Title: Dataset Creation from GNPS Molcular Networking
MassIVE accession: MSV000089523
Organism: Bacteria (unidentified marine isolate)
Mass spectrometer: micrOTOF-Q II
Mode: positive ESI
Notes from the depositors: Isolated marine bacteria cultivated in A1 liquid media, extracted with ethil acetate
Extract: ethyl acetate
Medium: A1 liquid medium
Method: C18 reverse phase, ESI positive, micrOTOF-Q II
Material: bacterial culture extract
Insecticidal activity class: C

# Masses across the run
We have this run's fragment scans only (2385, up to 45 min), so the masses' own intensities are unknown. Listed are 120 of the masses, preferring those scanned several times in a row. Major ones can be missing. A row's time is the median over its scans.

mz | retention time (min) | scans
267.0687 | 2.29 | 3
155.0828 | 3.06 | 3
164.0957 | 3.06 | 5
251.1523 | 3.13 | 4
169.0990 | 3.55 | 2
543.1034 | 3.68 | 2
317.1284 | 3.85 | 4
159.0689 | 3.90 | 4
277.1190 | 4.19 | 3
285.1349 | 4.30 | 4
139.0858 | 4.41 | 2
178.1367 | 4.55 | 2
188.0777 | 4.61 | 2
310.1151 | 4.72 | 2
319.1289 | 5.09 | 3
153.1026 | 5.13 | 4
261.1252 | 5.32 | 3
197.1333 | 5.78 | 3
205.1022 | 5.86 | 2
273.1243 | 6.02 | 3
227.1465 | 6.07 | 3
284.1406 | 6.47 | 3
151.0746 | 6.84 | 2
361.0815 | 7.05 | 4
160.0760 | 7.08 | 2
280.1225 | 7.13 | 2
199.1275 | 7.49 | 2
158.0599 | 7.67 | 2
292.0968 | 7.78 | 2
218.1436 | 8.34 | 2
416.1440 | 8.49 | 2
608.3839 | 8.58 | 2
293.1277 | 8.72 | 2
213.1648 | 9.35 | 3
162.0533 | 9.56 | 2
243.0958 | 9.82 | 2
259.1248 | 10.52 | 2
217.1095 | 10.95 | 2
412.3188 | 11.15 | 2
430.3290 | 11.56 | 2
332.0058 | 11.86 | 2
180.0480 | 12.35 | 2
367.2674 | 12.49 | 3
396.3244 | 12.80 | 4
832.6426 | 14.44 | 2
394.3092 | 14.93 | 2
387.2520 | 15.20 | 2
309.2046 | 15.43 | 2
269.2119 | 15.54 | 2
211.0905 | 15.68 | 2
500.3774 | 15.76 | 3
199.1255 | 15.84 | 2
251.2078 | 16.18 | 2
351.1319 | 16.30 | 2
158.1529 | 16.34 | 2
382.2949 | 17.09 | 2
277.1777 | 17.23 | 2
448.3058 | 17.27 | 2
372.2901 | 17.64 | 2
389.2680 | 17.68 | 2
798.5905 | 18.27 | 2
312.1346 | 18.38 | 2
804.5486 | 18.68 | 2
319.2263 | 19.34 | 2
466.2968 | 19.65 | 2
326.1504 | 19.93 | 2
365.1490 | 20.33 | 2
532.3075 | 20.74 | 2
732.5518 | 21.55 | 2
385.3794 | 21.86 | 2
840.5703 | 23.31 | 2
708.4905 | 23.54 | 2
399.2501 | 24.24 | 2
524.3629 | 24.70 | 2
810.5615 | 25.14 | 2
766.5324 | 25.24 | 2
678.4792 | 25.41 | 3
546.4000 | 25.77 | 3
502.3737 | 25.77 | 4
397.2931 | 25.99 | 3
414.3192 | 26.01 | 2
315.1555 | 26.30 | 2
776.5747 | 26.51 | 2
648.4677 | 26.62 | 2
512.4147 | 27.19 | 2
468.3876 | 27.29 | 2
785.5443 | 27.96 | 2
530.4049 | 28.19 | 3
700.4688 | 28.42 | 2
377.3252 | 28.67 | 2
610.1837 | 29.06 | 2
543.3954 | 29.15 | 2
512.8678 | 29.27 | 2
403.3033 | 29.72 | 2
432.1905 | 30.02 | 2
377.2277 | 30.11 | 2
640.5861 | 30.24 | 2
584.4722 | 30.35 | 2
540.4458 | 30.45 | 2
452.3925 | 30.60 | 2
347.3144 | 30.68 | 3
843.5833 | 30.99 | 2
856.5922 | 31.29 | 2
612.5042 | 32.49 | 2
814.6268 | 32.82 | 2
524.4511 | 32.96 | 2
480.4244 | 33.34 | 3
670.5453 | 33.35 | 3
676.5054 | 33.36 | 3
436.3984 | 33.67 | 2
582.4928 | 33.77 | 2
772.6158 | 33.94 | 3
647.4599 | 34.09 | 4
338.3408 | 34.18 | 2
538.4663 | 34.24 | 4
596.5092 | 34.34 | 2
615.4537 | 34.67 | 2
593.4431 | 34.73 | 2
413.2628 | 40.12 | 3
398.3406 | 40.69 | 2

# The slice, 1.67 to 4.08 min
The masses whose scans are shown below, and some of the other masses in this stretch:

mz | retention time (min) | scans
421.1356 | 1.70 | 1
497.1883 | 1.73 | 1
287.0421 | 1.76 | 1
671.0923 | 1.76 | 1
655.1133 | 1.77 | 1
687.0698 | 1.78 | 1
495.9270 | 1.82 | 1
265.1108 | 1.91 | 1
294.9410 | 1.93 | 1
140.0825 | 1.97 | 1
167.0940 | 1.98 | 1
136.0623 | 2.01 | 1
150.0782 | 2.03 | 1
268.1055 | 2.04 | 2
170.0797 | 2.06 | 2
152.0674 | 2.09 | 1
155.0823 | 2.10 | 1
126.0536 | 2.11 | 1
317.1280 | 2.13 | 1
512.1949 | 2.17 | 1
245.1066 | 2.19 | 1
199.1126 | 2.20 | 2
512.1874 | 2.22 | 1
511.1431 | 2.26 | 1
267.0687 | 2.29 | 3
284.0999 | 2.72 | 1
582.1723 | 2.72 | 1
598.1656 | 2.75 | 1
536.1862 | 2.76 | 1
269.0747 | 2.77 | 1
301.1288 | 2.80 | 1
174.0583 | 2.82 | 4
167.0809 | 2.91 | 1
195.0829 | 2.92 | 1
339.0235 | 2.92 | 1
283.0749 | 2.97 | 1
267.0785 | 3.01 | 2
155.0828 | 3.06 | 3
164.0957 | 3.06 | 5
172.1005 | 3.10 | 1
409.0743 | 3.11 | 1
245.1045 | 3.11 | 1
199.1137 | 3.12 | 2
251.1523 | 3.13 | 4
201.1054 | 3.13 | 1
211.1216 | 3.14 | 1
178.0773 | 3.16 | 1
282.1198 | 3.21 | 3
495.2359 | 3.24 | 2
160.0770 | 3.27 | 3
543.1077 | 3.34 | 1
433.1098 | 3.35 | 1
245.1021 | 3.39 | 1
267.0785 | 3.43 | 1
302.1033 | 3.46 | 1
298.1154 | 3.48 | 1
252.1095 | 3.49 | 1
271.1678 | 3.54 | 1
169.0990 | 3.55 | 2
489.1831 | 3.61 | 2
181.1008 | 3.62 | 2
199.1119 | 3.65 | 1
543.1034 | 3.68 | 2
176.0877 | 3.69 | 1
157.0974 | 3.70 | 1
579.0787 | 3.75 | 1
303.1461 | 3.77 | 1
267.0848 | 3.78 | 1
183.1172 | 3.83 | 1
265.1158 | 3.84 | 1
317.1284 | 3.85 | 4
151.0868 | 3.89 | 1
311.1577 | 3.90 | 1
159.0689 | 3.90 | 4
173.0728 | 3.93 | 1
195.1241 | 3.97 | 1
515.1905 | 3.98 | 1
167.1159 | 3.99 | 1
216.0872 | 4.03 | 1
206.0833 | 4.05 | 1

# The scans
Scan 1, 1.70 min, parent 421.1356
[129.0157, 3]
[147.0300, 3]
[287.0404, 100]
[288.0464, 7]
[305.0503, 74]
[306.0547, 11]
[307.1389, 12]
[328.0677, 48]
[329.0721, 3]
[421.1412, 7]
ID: Reads as metal adduct ion. Estimated probability 0.61.

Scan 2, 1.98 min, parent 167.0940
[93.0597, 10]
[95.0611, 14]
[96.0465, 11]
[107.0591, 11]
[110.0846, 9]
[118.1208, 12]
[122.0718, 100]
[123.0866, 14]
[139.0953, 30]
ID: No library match. No formula scored well. Mass differences fit CH3NO to 122.0718. By mass alone: 95.0611 C5H7N2+.

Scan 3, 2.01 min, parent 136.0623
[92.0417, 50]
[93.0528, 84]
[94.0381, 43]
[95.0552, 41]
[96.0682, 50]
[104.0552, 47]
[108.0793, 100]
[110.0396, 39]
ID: The ion is C5H6N5+. May be an in-source fragment. Some main peaks are unassigned, so the spectrum may be mixed.

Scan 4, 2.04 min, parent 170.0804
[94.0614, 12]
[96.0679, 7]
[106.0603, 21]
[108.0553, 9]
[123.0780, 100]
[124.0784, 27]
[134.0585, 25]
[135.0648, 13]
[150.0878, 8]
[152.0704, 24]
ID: The ion is C8H12NO3+. Some main peaks are unassigned, so the spectrum may be mixed.

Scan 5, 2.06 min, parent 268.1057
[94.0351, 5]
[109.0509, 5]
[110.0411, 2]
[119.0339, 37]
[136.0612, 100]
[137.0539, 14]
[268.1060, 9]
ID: C10H14N5O4+; most likely C10H13N5O4 as [M+H]+. No structure assigned. Estimated probability 1.00. Class: Purine nucleosides.
Peaks:
136.0612 = C5H6N5+
109.0509 = C4H5N4+

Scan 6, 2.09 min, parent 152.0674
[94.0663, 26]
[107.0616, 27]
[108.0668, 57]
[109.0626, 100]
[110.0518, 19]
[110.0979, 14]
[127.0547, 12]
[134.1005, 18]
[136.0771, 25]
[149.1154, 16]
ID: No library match. No formula scored well.

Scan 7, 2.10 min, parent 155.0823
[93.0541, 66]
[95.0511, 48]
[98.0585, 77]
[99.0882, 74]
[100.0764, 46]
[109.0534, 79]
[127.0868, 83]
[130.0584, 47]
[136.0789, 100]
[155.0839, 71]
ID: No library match. No formula scored well. Mass differences fit CO to 127.0868. By mass alone: 127.0868 C6H11N2O+, 100.0764 C5H10NO+.

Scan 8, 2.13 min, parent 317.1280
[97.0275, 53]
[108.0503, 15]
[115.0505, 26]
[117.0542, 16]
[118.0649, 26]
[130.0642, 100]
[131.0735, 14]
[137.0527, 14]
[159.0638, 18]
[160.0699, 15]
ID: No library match. No formula scored well. By mass alone: 130.0642 C9H8N+, 118.0649 C8H8N+, 117.0542 C5H9O3+. Possible markers: 130.0642 (indole methylene).

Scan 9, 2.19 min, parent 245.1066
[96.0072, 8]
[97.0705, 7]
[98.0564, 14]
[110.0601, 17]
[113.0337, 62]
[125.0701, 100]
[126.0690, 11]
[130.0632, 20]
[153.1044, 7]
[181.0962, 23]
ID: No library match. No formula scored well. By mass alone: 113.0337 C4H5N2O2+, 110.0601 C6H8NO+, 96.0072 C4H2NO2+.

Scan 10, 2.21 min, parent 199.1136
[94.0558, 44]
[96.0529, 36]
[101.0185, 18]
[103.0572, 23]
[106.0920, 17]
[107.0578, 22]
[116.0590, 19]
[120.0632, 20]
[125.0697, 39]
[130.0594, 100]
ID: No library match. No formula scored well.

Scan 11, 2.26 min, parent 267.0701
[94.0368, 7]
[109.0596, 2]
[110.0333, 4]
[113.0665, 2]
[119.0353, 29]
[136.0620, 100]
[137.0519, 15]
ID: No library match. Formula candidates: C8H12N4NaO5+, score 0.59. Top candidate: [M+Na]+ of C8H12N4O5.

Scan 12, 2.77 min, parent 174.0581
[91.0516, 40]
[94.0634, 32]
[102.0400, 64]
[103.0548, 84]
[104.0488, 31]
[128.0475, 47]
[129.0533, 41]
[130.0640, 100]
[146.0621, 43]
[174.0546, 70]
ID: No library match. No formula scored well. Mass differences fit CO to 146.0621.

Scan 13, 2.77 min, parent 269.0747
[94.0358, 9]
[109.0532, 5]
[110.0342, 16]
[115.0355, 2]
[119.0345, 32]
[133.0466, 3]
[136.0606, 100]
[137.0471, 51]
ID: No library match. Formula candidates: C9H14N2NaO6+, score 0.10.

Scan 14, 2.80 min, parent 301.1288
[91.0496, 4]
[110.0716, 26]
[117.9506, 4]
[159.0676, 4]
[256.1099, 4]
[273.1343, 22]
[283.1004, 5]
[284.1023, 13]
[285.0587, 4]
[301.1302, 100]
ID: Ion formula probably C15H17N4O3+. Estimated probability 0.60.
Peaks:
301.1302 = C15H17N4O3+ precursor
284.1023 = C15H14N3O3+
273.1343 = C14H17N4O2+
159.0676 = C10H9NO+•
110.0716 = C5H8N3+
91.0496 = C2H7N2O2+
Candidates for C15H18N4O4 [M+H-H2O]+, with the chance of each:
histidyltyrosine, NC(Cc1cnc[nH]1)C(=O)NC(Cc1ccc(O)cc1)C(=O)O (0.14)
other (0.86)

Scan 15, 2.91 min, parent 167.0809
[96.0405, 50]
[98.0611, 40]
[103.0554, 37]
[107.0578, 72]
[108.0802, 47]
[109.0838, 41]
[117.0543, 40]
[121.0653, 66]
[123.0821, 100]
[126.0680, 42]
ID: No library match. No formula scored well. By mass alone: 121.0653 C8H9O+, 108.0802 C7H10N+.

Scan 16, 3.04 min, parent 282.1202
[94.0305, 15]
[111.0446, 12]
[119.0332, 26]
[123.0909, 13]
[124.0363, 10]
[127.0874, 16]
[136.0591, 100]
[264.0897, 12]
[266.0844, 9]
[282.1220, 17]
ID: C11H16N5O4+; most likely C11H15N5O4 as [M+H]+. No structure assigned. Estimated probability 0.87.
Peaks:
136.0591 = C4H10NO4+
124.0363 = C4H4N4O+•
123.0909 = C7H11N2+
119.0332 = C4H7O4+
111.0446 = C6H7O2+

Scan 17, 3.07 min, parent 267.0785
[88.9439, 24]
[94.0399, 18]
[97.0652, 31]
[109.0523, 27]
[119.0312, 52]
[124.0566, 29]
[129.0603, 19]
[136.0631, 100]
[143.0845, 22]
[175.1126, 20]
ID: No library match. No formula scored well. By mass alone: 143.0845 C11H11+, 97.0652 C6H9O+.

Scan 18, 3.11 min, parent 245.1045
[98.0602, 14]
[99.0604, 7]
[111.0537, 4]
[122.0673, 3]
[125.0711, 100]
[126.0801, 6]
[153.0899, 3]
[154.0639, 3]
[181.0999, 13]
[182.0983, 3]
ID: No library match. No formula scored well. By mass alone: 125.0711 C6H9N2O+, 98.0602 C5H8NO+.

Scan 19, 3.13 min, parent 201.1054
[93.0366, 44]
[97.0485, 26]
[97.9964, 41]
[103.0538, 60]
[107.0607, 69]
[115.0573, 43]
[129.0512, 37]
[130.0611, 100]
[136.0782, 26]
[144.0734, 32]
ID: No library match. No formula scored well.

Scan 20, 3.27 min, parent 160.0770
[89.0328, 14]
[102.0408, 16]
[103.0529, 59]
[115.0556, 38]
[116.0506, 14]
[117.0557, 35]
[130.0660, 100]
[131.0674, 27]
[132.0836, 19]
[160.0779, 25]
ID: Ion formula probably C10H10NO+. This spectrum alone may not be enough to confirm it.

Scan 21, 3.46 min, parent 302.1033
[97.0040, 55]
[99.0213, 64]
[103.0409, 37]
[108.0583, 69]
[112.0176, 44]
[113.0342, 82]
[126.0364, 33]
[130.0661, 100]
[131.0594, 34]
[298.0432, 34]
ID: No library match. No formula scored well. By mass alone: 131.0594 C8H7N2+.

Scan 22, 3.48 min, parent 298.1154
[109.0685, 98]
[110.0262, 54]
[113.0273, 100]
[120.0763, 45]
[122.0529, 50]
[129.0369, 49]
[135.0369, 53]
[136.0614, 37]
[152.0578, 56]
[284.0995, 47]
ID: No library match. No formula scored well. Mass differences fit C6H10O4 to 152.0578, C6H10O5 to 136.0614.

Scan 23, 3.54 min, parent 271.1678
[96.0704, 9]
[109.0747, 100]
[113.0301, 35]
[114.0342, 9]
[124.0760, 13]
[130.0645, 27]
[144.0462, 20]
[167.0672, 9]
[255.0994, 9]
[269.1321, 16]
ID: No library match. No formula scored well.

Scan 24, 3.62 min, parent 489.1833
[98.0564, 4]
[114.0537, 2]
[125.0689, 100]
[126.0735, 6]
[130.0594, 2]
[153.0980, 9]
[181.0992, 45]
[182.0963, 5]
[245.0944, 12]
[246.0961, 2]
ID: Ion formula probably C20H33N4O6S2+.

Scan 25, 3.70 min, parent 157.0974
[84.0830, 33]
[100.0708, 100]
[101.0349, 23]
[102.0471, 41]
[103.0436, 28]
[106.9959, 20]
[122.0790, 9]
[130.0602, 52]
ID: C7H13N2O2+; most likely C7H12N2O2 as [M+H]+. No structure assigned. Some main peaks are unassigned, so the spectrum may be mixed.

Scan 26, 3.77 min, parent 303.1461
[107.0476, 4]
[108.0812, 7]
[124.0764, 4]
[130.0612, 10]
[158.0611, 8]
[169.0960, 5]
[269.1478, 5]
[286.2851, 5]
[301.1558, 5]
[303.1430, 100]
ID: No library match. No formula scored well. By mass alone: 108.0812 C7H10N+.

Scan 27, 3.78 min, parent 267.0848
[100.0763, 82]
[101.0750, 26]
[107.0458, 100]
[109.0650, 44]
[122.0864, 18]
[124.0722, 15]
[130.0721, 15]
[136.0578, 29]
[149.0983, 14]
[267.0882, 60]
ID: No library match. No formula scored well. By mass alone: 109.0650 C7H9O+, 100.0763 C5H10NO+.

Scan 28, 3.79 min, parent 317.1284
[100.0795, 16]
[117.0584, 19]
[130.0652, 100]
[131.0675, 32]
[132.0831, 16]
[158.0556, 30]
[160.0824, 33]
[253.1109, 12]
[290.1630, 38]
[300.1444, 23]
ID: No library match. No formula scored well. Mass differences fit CH2O2 + H2O to 253.1109. By mass alone: 130.0652 C9H8N+. Possible markers: 130.0652 (indole methylene).

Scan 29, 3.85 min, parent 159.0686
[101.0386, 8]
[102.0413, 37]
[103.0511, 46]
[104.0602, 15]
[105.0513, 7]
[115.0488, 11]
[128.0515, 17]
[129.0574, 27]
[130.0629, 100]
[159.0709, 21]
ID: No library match. No formula scored well. Mass differences fit CH2O to 129.0574. By mass alone: 101.0386 C8H5+.

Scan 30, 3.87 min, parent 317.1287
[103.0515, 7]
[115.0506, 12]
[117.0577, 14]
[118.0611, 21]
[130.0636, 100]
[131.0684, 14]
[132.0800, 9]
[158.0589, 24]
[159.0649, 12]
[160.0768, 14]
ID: Ion formula probably C20H17N2O2+. Estimated probability 0.61.
Peaks:
158.0589 = C10H8NO+
132.0800 = C9H10N+
130.0636 = C9H8N+
117.0577 = C8H7N+•
115.0506 = C4H7N2O2+

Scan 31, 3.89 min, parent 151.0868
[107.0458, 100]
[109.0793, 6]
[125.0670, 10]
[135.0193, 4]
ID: C8H11N2O+; most likely C8H10N2O as [M+H]+. No structure assigned. Some main peaks are unassigned, so the spectrum may be mixed.

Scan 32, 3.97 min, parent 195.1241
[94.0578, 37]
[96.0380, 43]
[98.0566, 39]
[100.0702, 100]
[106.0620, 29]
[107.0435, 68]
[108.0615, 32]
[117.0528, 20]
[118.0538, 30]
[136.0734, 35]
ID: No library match. No formula scored well.

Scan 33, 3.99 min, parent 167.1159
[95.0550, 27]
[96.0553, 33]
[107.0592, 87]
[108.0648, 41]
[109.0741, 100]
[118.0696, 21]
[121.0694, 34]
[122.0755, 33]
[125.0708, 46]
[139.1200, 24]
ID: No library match. No formula scored well. Mass differences fit CO to 139.1200.

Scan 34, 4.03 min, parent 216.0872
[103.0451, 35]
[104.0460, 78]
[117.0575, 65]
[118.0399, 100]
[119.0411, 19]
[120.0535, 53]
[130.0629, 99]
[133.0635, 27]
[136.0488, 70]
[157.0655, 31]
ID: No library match. Formula candidates: C9H14NO5+, score 0.84. Top candidate: [M+H]+ of C9H13NO5.

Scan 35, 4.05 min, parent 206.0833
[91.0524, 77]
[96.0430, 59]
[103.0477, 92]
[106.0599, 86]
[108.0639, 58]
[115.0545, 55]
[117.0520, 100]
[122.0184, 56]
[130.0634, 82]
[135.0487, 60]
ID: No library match. No formula scored well. By mass alone: 115.0545 C9H7+, 108.0639 C3H10NO3+.

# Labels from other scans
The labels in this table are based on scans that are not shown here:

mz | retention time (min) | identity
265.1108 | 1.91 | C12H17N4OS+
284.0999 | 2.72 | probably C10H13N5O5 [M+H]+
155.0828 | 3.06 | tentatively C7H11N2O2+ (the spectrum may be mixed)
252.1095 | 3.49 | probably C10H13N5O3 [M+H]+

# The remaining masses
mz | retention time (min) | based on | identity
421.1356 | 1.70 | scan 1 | probably a metal adduct ion
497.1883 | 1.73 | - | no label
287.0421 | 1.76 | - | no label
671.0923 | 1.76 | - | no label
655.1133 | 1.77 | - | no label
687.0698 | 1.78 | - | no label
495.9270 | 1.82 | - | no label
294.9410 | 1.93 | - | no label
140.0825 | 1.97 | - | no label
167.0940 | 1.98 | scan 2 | no label
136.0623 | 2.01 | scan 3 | probably C5H6N5+ (the spectrum may be mixed)
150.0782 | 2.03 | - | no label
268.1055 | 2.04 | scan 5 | probably C10H13N5O4 [M+H]+
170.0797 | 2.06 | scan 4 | probably C8H12NO3+ (the spectrum may be mixed)
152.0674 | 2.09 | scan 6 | no label
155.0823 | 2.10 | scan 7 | no label
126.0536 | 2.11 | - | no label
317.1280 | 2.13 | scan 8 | no label
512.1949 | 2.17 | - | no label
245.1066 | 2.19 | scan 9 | no label
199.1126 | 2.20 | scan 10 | no label
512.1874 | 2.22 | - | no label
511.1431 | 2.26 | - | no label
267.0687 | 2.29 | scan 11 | no label
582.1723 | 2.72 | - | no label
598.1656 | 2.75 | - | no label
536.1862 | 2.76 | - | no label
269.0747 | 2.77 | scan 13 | no label
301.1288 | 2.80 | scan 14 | tentatively C15H17N4O3+
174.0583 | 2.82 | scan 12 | no label
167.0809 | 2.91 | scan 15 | no label
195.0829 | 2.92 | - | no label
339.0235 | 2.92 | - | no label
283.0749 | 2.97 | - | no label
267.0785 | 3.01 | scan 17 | no label
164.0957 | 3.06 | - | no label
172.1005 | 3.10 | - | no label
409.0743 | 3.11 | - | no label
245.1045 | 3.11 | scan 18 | no label
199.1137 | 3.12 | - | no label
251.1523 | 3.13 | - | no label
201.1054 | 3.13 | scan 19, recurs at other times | no label (perhaps background, or a peak's tail)
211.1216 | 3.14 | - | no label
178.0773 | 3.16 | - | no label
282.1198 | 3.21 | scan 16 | probably C11H15N5O4 [M+H]+
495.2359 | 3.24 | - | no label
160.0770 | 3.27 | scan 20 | tentatively C10H10NO+
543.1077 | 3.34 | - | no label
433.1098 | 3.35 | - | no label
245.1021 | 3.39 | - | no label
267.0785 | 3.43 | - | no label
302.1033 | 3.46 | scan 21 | no label
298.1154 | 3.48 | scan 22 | no label
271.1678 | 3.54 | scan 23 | no label
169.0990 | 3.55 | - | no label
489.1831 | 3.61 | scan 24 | tentatively C20H33N4O6S2+
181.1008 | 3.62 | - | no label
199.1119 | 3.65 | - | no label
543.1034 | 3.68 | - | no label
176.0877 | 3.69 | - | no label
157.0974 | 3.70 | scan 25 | probably C7H12N2O2 [M+H]+ (the spectrum may be mixed)
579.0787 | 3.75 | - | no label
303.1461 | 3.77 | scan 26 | no label
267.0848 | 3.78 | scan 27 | no label
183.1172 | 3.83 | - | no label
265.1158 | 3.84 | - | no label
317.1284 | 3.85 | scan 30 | tentatively C20H17N2O2+
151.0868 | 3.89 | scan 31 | probably C8H10N2O [M+H]+ (the spectrum may be mixed)
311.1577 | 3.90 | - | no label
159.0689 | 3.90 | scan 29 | no label
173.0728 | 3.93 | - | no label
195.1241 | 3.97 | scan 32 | no label
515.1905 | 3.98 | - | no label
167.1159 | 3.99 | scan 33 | no label
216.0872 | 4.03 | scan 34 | no label
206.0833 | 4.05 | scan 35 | no label